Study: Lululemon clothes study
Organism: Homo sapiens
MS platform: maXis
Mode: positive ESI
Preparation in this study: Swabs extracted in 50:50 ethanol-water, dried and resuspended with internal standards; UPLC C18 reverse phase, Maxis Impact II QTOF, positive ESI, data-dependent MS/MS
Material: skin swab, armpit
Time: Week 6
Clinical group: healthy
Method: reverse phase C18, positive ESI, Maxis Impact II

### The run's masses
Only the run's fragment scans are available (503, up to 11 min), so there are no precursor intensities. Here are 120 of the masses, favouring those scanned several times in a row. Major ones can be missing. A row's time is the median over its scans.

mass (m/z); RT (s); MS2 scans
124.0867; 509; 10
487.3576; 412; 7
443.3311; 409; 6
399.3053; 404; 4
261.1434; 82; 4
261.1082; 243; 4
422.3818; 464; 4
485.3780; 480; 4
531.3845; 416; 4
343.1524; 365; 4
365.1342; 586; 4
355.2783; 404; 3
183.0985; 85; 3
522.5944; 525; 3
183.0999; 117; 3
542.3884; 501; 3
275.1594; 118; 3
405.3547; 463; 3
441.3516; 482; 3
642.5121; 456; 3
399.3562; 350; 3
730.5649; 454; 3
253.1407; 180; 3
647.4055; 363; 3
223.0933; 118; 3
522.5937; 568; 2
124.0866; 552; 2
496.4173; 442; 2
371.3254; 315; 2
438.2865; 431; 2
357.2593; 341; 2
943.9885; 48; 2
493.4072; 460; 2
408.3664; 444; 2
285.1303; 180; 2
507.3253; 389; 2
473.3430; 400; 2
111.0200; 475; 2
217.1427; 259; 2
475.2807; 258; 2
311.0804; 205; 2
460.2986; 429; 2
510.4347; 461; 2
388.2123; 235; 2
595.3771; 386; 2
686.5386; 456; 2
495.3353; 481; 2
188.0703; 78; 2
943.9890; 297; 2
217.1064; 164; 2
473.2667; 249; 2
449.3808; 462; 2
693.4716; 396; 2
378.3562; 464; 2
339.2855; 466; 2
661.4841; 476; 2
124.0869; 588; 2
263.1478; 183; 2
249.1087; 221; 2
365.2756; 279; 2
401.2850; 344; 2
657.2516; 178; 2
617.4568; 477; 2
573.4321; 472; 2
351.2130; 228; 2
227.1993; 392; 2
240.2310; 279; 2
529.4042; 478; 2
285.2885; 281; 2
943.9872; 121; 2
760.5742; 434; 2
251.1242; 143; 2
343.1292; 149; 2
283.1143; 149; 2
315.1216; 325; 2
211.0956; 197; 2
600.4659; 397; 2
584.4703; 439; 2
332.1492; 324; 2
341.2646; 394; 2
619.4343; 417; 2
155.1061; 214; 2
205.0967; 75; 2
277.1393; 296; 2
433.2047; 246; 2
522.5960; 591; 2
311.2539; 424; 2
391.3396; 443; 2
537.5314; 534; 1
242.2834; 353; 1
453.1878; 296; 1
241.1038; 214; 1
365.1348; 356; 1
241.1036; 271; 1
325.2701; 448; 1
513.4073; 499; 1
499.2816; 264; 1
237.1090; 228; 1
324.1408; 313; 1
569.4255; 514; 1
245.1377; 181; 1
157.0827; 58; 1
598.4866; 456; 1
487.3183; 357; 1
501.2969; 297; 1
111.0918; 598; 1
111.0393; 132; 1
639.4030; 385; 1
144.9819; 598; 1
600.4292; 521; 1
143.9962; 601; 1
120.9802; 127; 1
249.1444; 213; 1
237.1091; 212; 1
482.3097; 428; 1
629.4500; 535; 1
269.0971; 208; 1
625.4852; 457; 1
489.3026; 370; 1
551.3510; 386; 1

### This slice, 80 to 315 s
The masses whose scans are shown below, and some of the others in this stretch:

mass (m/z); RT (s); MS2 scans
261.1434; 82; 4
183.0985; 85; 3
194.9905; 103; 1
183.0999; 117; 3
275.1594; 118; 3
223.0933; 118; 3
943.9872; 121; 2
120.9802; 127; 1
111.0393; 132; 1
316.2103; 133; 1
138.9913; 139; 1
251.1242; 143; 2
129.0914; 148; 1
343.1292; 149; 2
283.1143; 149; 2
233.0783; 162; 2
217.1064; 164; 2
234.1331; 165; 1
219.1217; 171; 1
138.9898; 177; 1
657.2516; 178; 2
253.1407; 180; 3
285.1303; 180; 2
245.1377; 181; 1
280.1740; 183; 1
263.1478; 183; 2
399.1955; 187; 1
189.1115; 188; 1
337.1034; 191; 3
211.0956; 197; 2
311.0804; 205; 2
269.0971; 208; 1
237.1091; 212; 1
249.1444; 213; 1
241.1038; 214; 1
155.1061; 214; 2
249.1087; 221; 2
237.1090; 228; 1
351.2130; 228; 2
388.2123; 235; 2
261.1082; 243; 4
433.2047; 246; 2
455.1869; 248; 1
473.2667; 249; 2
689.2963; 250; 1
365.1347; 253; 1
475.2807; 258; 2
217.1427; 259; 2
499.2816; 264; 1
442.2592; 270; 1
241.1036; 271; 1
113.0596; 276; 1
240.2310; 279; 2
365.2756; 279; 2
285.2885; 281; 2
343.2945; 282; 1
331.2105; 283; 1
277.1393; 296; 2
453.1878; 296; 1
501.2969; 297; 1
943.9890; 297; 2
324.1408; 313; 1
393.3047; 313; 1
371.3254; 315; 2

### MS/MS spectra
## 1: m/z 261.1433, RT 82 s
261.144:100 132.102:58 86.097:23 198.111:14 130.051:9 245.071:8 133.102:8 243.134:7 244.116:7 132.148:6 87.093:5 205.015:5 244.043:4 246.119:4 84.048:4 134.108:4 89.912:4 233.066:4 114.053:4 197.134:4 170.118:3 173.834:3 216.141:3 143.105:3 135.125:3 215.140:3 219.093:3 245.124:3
Peaks explained: 198.111 C10H16NO3+, 132.102 C6H14NO2+, 130.051 C5H8NO3+, 86.097 C5H12N+. Level 3: C11H20N2O5 | [M+H]+ | gamma-Glutamylleucine or isomer | CC(C)CC(N=C(O)CCC(N)C(=O)O)C(=O)O

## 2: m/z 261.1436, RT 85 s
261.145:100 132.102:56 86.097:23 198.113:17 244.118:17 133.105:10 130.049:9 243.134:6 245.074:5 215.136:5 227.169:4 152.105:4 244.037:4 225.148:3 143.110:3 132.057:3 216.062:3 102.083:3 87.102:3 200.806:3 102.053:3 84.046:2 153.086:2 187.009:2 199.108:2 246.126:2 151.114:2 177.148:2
Assigned product ions: 244.118 C11H18NO5+, 198.113 C10H16NO3+, 132.102 C6H14NO2+, 86.097 C5H12N+. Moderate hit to gamma-Glutamylleucine, CC(C)CC(N=C(O)CCC(N)C(=O)O)C(=O)O; C11H20N2O5 as [M+H]+. The formula is firmer than the structure.

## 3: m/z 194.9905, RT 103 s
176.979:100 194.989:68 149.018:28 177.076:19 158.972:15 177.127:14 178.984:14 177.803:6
Reads as inorganic or metal-containing ion. A better scan would help confirm this. Estimated probability 0.78.

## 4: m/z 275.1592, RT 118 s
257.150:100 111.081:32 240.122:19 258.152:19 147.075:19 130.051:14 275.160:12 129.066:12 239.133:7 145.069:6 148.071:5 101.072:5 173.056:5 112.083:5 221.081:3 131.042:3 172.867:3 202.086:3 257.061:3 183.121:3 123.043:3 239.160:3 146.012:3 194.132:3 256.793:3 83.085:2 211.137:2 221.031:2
Assigned product ions: 257.150 C12H21N2O4+, 240.122 C12H18NO4+, 111.081 C7H11O+. The ion is C12H23N2O5+. Estimated probability 0.99.

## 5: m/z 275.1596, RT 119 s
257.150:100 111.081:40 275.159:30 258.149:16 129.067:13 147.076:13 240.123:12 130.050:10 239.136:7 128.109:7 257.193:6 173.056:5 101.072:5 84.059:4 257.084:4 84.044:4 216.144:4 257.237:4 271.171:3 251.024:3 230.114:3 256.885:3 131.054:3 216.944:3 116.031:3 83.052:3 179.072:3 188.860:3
Peaks explained: 257.150 C12H21N2O4+, 147.076 C5H11N2O3+, 129.067 C5H9N2O2+, 111.081 C7H11O+. The ion is C12H23N2O5+. Estimated probability 0.99.

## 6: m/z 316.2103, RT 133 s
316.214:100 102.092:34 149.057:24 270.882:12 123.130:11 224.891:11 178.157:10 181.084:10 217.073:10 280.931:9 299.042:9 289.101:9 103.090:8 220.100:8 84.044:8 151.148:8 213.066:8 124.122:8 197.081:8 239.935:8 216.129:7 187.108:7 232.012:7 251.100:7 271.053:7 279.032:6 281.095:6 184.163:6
Ion formula probably C16H30NO5+. A better scan would help confirm this.

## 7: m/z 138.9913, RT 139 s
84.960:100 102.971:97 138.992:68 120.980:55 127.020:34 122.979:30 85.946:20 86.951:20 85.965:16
Probably not a sample metabolite as such: calcium adduct ion, CaCH7O5+. Estimated probability 0.79.

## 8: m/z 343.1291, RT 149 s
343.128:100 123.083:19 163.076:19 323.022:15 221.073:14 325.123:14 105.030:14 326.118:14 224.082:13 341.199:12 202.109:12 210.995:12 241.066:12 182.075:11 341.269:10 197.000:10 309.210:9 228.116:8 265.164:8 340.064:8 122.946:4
Ion formula probably C13H24N2NaO5S+. The call may need more than this one scan. Estimated probability 0.61.

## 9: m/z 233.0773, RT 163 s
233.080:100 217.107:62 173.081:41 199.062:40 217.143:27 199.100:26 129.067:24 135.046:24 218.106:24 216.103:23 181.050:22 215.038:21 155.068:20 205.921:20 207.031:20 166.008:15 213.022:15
Ion formula probably C11H14NaO4+. This ion alone may not settle the call. Much of the strong signal is not assigned to this ion.

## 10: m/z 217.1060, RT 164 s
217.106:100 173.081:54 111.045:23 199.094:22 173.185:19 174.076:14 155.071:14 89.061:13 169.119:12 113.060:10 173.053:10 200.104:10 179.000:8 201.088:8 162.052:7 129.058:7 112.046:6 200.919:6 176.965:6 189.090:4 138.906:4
Losses from the precursor: H2O to 199.094. [M+H]+ of C10H16O5; best candidate, uncertain: Lactone G (AA-DEG), O=C1CCCCC(=O)OCCOCCO1. A better scan would help confirm this. Estimated probability 0.58.
Possible structures for C10H16O5 [M+H]+ (probability): Lactone G (AA-DEG), O=C1CCCCC(=O)OCCOCCO1, p=58%; none of these, p=42%

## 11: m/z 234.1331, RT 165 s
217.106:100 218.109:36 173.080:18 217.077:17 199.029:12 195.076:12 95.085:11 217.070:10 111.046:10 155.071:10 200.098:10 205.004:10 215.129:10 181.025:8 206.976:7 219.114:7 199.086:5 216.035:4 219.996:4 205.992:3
Appears at about the same time as scan 10, and together they fit one molecule, C10H16O5, as [M+H]+ there and [M+NH4]+ here. So this ion is probably C10H20NO5+.

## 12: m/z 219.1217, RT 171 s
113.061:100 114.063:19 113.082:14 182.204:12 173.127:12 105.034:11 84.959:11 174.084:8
Assigned product ions: 113.061 C6H9O2+, 105.034 C7H5O+. Ion formula probably C10H19O5+. Estimated probability 0.51.

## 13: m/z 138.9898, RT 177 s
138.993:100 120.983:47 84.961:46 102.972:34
Probably not a sample metabolite as such: calcium adduct ion, CaCH7O5+. Estimated probability 0.79.

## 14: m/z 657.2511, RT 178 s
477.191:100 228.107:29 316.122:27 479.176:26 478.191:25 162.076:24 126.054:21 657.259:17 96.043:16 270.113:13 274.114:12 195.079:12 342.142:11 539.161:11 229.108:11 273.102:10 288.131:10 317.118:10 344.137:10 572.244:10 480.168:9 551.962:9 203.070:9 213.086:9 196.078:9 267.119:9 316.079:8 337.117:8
Losses from the precursor: C6H12O6 to 477.191.

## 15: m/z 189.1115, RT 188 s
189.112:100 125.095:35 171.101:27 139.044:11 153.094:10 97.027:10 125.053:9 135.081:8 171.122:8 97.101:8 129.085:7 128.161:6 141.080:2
Peaks explained: 171.101 C9H15O3+, 125.095 C8H13O+, 97.027 C5H5O2+. Ion C9H17O4+, likely [M+H]+ of C9H16O4; structure open. Estimated probability 0.91.
Possible structures for C9H16O4 [M+H]+ (probability): Azelaic acid, O=C(O)CCCCCCCC(=O)O, p=43%; 2-(3-methylbutan-2-yl)butanedioic acid, CC(C)C(C)C(CC(=O)O)C(=O)O, p=3%; none of these, p=54%

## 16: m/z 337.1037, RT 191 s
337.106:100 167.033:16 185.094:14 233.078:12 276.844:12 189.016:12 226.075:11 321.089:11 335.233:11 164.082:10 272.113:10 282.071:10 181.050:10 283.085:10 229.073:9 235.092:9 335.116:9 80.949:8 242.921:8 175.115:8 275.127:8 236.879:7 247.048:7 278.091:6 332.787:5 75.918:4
The ion is C18H18NaO5+. This ion alone may not settle the call.

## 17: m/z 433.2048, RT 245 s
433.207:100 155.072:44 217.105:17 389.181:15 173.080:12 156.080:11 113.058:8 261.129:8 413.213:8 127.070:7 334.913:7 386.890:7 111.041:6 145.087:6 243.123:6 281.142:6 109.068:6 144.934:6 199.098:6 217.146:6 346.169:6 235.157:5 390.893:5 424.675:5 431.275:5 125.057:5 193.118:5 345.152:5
[M+H]+ of C20H32O10; best candidate, uncertain: 1,4,7,14,17,20-hexaoxacyclohexacosane-8,13,21,26-tetrone, O=C1CCCCC(=O)OCCOCCOC(=O)CCCCC(=O)OCCOCCO1. A better scan would help confirm this. Estimated probability 0.60.
Possible structures for C20H32O10 [M+H]+ (probability): 1,4,7,14,17,20-hexaoxacyclohexacosane-8,13,21,26-tetrone, O=C1CCCCC(=O)OCCOCCOC(=O)CCCCC(=O)OCCOCCO1, p=60%; none of these, p=40%

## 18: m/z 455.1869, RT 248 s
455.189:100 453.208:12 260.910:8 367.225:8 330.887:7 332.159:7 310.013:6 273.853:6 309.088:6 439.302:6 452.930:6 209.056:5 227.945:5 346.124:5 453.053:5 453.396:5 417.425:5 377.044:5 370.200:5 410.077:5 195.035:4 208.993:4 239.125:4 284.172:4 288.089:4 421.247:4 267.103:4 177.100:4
Appears at about the same time as scan 17, and together they fit one molecule, C20H32O10, as [M+H]+ there and [M+Na]+ here. So this ion is probably C20H32NaO10+.

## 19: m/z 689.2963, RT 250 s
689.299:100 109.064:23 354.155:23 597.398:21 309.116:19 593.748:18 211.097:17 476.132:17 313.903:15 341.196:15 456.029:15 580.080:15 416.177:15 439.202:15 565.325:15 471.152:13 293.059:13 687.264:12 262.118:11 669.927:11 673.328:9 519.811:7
Ion C30H50NaO16+, likely [M+Na]+ of C30H50O16; structure open. This ion alone may not settle the call. Estimated probability 0.85.

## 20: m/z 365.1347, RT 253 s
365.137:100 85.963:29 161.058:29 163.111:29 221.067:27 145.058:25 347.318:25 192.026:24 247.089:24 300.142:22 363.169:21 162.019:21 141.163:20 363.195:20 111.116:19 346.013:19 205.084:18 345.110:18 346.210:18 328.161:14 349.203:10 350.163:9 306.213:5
Fragments with one fitting formula: 141.163 C10H21+, 111.116 C8H15+.

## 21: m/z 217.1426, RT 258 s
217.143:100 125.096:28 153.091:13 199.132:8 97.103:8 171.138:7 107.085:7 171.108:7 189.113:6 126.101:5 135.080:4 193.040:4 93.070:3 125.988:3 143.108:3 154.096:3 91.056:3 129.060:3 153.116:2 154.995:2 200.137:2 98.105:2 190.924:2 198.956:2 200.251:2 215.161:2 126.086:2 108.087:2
Assigned product ions: 199.132 C11H19O3+, 153.091 C9H13O2+, 125.096 C8H13O+, 97.103 C7H13+. Ion C11H21O4+, likely [M+H]+ of C11H20O4; structure open. Estimated probability 0.91.
Possible structures for C11H20O4 [M+H]+ (probability): azelaic acid monoethyl ester, CCOC(=O)CCCCCCCC(=O)O, p=54%; Undecanedioic acid, O=C(O)CCCCCCCCCC(=O)O, p=3%; none of these, p=43%

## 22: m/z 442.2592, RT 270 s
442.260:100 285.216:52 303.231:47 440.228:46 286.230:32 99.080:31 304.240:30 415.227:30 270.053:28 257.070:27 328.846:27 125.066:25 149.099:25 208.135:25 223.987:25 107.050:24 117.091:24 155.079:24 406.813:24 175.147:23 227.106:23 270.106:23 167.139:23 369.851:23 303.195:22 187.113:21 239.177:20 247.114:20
Losses from the precursor: C8H13NO5 to 239.177. Ion C23H40NO5S+, likely [M+H]+ of C23H39NO5S; structure open. A better scan would help confirm this. Estimated probability 0.78.

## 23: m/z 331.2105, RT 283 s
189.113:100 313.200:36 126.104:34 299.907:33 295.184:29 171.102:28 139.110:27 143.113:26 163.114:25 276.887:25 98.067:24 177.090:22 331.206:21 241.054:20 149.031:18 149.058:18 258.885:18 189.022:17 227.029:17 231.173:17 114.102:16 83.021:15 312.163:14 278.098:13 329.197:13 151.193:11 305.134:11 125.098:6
Losses from the precursor: H2O to 313.200. Candidate ion formulas, none certain: C17H31O6+, score 0.83. If right, neutral C17H30O6, [M+H]+. Assuming C17H31O6+: peaks explained: 313.200 C17H29O5+, 189.113 C9H17O4+.

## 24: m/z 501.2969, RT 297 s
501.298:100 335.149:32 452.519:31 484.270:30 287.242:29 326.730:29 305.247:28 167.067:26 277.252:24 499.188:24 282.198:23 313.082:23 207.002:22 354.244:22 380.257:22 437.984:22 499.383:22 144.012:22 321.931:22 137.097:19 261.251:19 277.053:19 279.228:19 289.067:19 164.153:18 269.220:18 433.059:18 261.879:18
Losses from the precursor: NH3 to 484.270.

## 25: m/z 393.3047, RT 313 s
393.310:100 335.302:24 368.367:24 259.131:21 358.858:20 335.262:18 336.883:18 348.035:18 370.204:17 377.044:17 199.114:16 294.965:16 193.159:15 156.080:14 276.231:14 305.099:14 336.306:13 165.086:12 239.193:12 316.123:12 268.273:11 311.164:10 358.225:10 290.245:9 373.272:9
Ion formula probably C21H42N2NaO3+. A better scan would help confirm this.

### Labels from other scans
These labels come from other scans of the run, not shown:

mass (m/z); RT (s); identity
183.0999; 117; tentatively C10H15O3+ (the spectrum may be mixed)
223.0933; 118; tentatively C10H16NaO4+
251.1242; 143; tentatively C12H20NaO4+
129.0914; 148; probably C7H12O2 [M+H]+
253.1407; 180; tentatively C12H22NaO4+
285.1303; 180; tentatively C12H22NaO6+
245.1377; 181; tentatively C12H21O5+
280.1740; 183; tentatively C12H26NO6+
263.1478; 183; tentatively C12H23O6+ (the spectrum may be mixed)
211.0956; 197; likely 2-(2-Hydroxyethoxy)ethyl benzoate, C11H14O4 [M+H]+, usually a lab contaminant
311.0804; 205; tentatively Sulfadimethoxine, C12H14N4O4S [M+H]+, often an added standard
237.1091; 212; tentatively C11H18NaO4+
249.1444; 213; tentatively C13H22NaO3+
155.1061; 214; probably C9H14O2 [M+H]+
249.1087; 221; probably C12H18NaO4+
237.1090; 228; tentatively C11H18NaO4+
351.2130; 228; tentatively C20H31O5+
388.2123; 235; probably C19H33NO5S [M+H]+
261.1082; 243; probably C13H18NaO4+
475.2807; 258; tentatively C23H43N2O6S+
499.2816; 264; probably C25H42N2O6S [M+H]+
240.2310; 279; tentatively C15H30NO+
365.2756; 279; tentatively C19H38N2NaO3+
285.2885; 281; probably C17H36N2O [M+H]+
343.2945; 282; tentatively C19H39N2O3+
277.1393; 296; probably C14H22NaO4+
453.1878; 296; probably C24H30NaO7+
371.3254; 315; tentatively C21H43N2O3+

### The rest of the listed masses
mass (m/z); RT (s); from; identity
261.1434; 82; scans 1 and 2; tentatively gamma-Glutamylleucine or an isomer, C11H20N2O5 [M+H]+
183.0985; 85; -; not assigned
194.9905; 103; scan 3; probably an inorganic or metal-containing ion
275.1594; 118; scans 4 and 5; C12H23N2O5+
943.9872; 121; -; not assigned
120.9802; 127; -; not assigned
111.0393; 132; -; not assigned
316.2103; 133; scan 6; tentatively C16H30NO5+
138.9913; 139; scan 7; probably a calcium adduct ion
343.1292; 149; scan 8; tentatively C13H24N2NaO5S+
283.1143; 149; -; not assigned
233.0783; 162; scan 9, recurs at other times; tentatively C11H14NaO4+ (the spectrum may be mixed) (perhaps background, or a peak's tail)
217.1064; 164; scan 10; tentatively Lactone G (AA-DEG), C10H16O5 [M+H]+, usually a lab contaminant
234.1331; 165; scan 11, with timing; probably [M+NH4]+ of the molecule that gives 217.1064 (tentatively Lactone G (AA-DEG)), usually a lab contaminant
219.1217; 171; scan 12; tentatively C10H19O5+
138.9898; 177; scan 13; probably a calcium adduct ion
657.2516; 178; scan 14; not assigned
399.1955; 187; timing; probably [2M+Na]+ of the molecule that gives 189.1115 (C9H16O4)
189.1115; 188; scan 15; probably C9H16O4 [M+H]+
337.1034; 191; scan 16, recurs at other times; probably C18H18NaO5+ (perhaps background, or a peak's tail)
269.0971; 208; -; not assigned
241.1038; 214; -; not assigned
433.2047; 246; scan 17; tentatively 1,4,7,14,17,20-hexaoxacyclohexacosane-8,13,21,26-tetrone, C20H32O10 [M+H]+, usually a lab contaminant
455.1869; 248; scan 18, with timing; probably [M+Na]+ of the molecule that gives 433.2047 (C20H32O10), usually a lab contaminant
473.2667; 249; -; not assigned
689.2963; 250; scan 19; probably C30H50O16 [M+Na]+
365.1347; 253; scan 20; not assigned
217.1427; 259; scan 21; probably C11H20O4 [M+H]+
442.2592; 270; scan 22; probably C23H39NO5S [M+H]+
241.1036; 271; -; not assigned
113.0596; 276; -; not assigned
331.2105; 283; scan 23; not assigned
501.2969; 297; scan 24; not assigned
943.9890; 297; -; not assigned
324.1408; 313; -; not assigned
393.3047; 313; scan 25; tentatively C21H42N2NaO3+

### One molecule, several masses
- At 164 s, 2 masses probably come from one molecule, tentatively Lactone G (AA-DEG) (C10H16O5), usually a lab contaminant: 217.1064 [M+H]+ and 234.1331 [M+NH4]+.
- At 188 s, 2 masses probably come from one molecule, C9H16O4: 189.1115 [M+H]+ and 399.1955 [2M+Na]+.
- At 246 s, 2 masses probably come from one molecule, tentatively 1,4,7,14,17,20-hexaoxacyclohexacosane-8,13,21,26-tetrone (C20H32O10), usually a lab contaminant: 433.2047 [M+H]+ and 455.1869 [M+Na]+.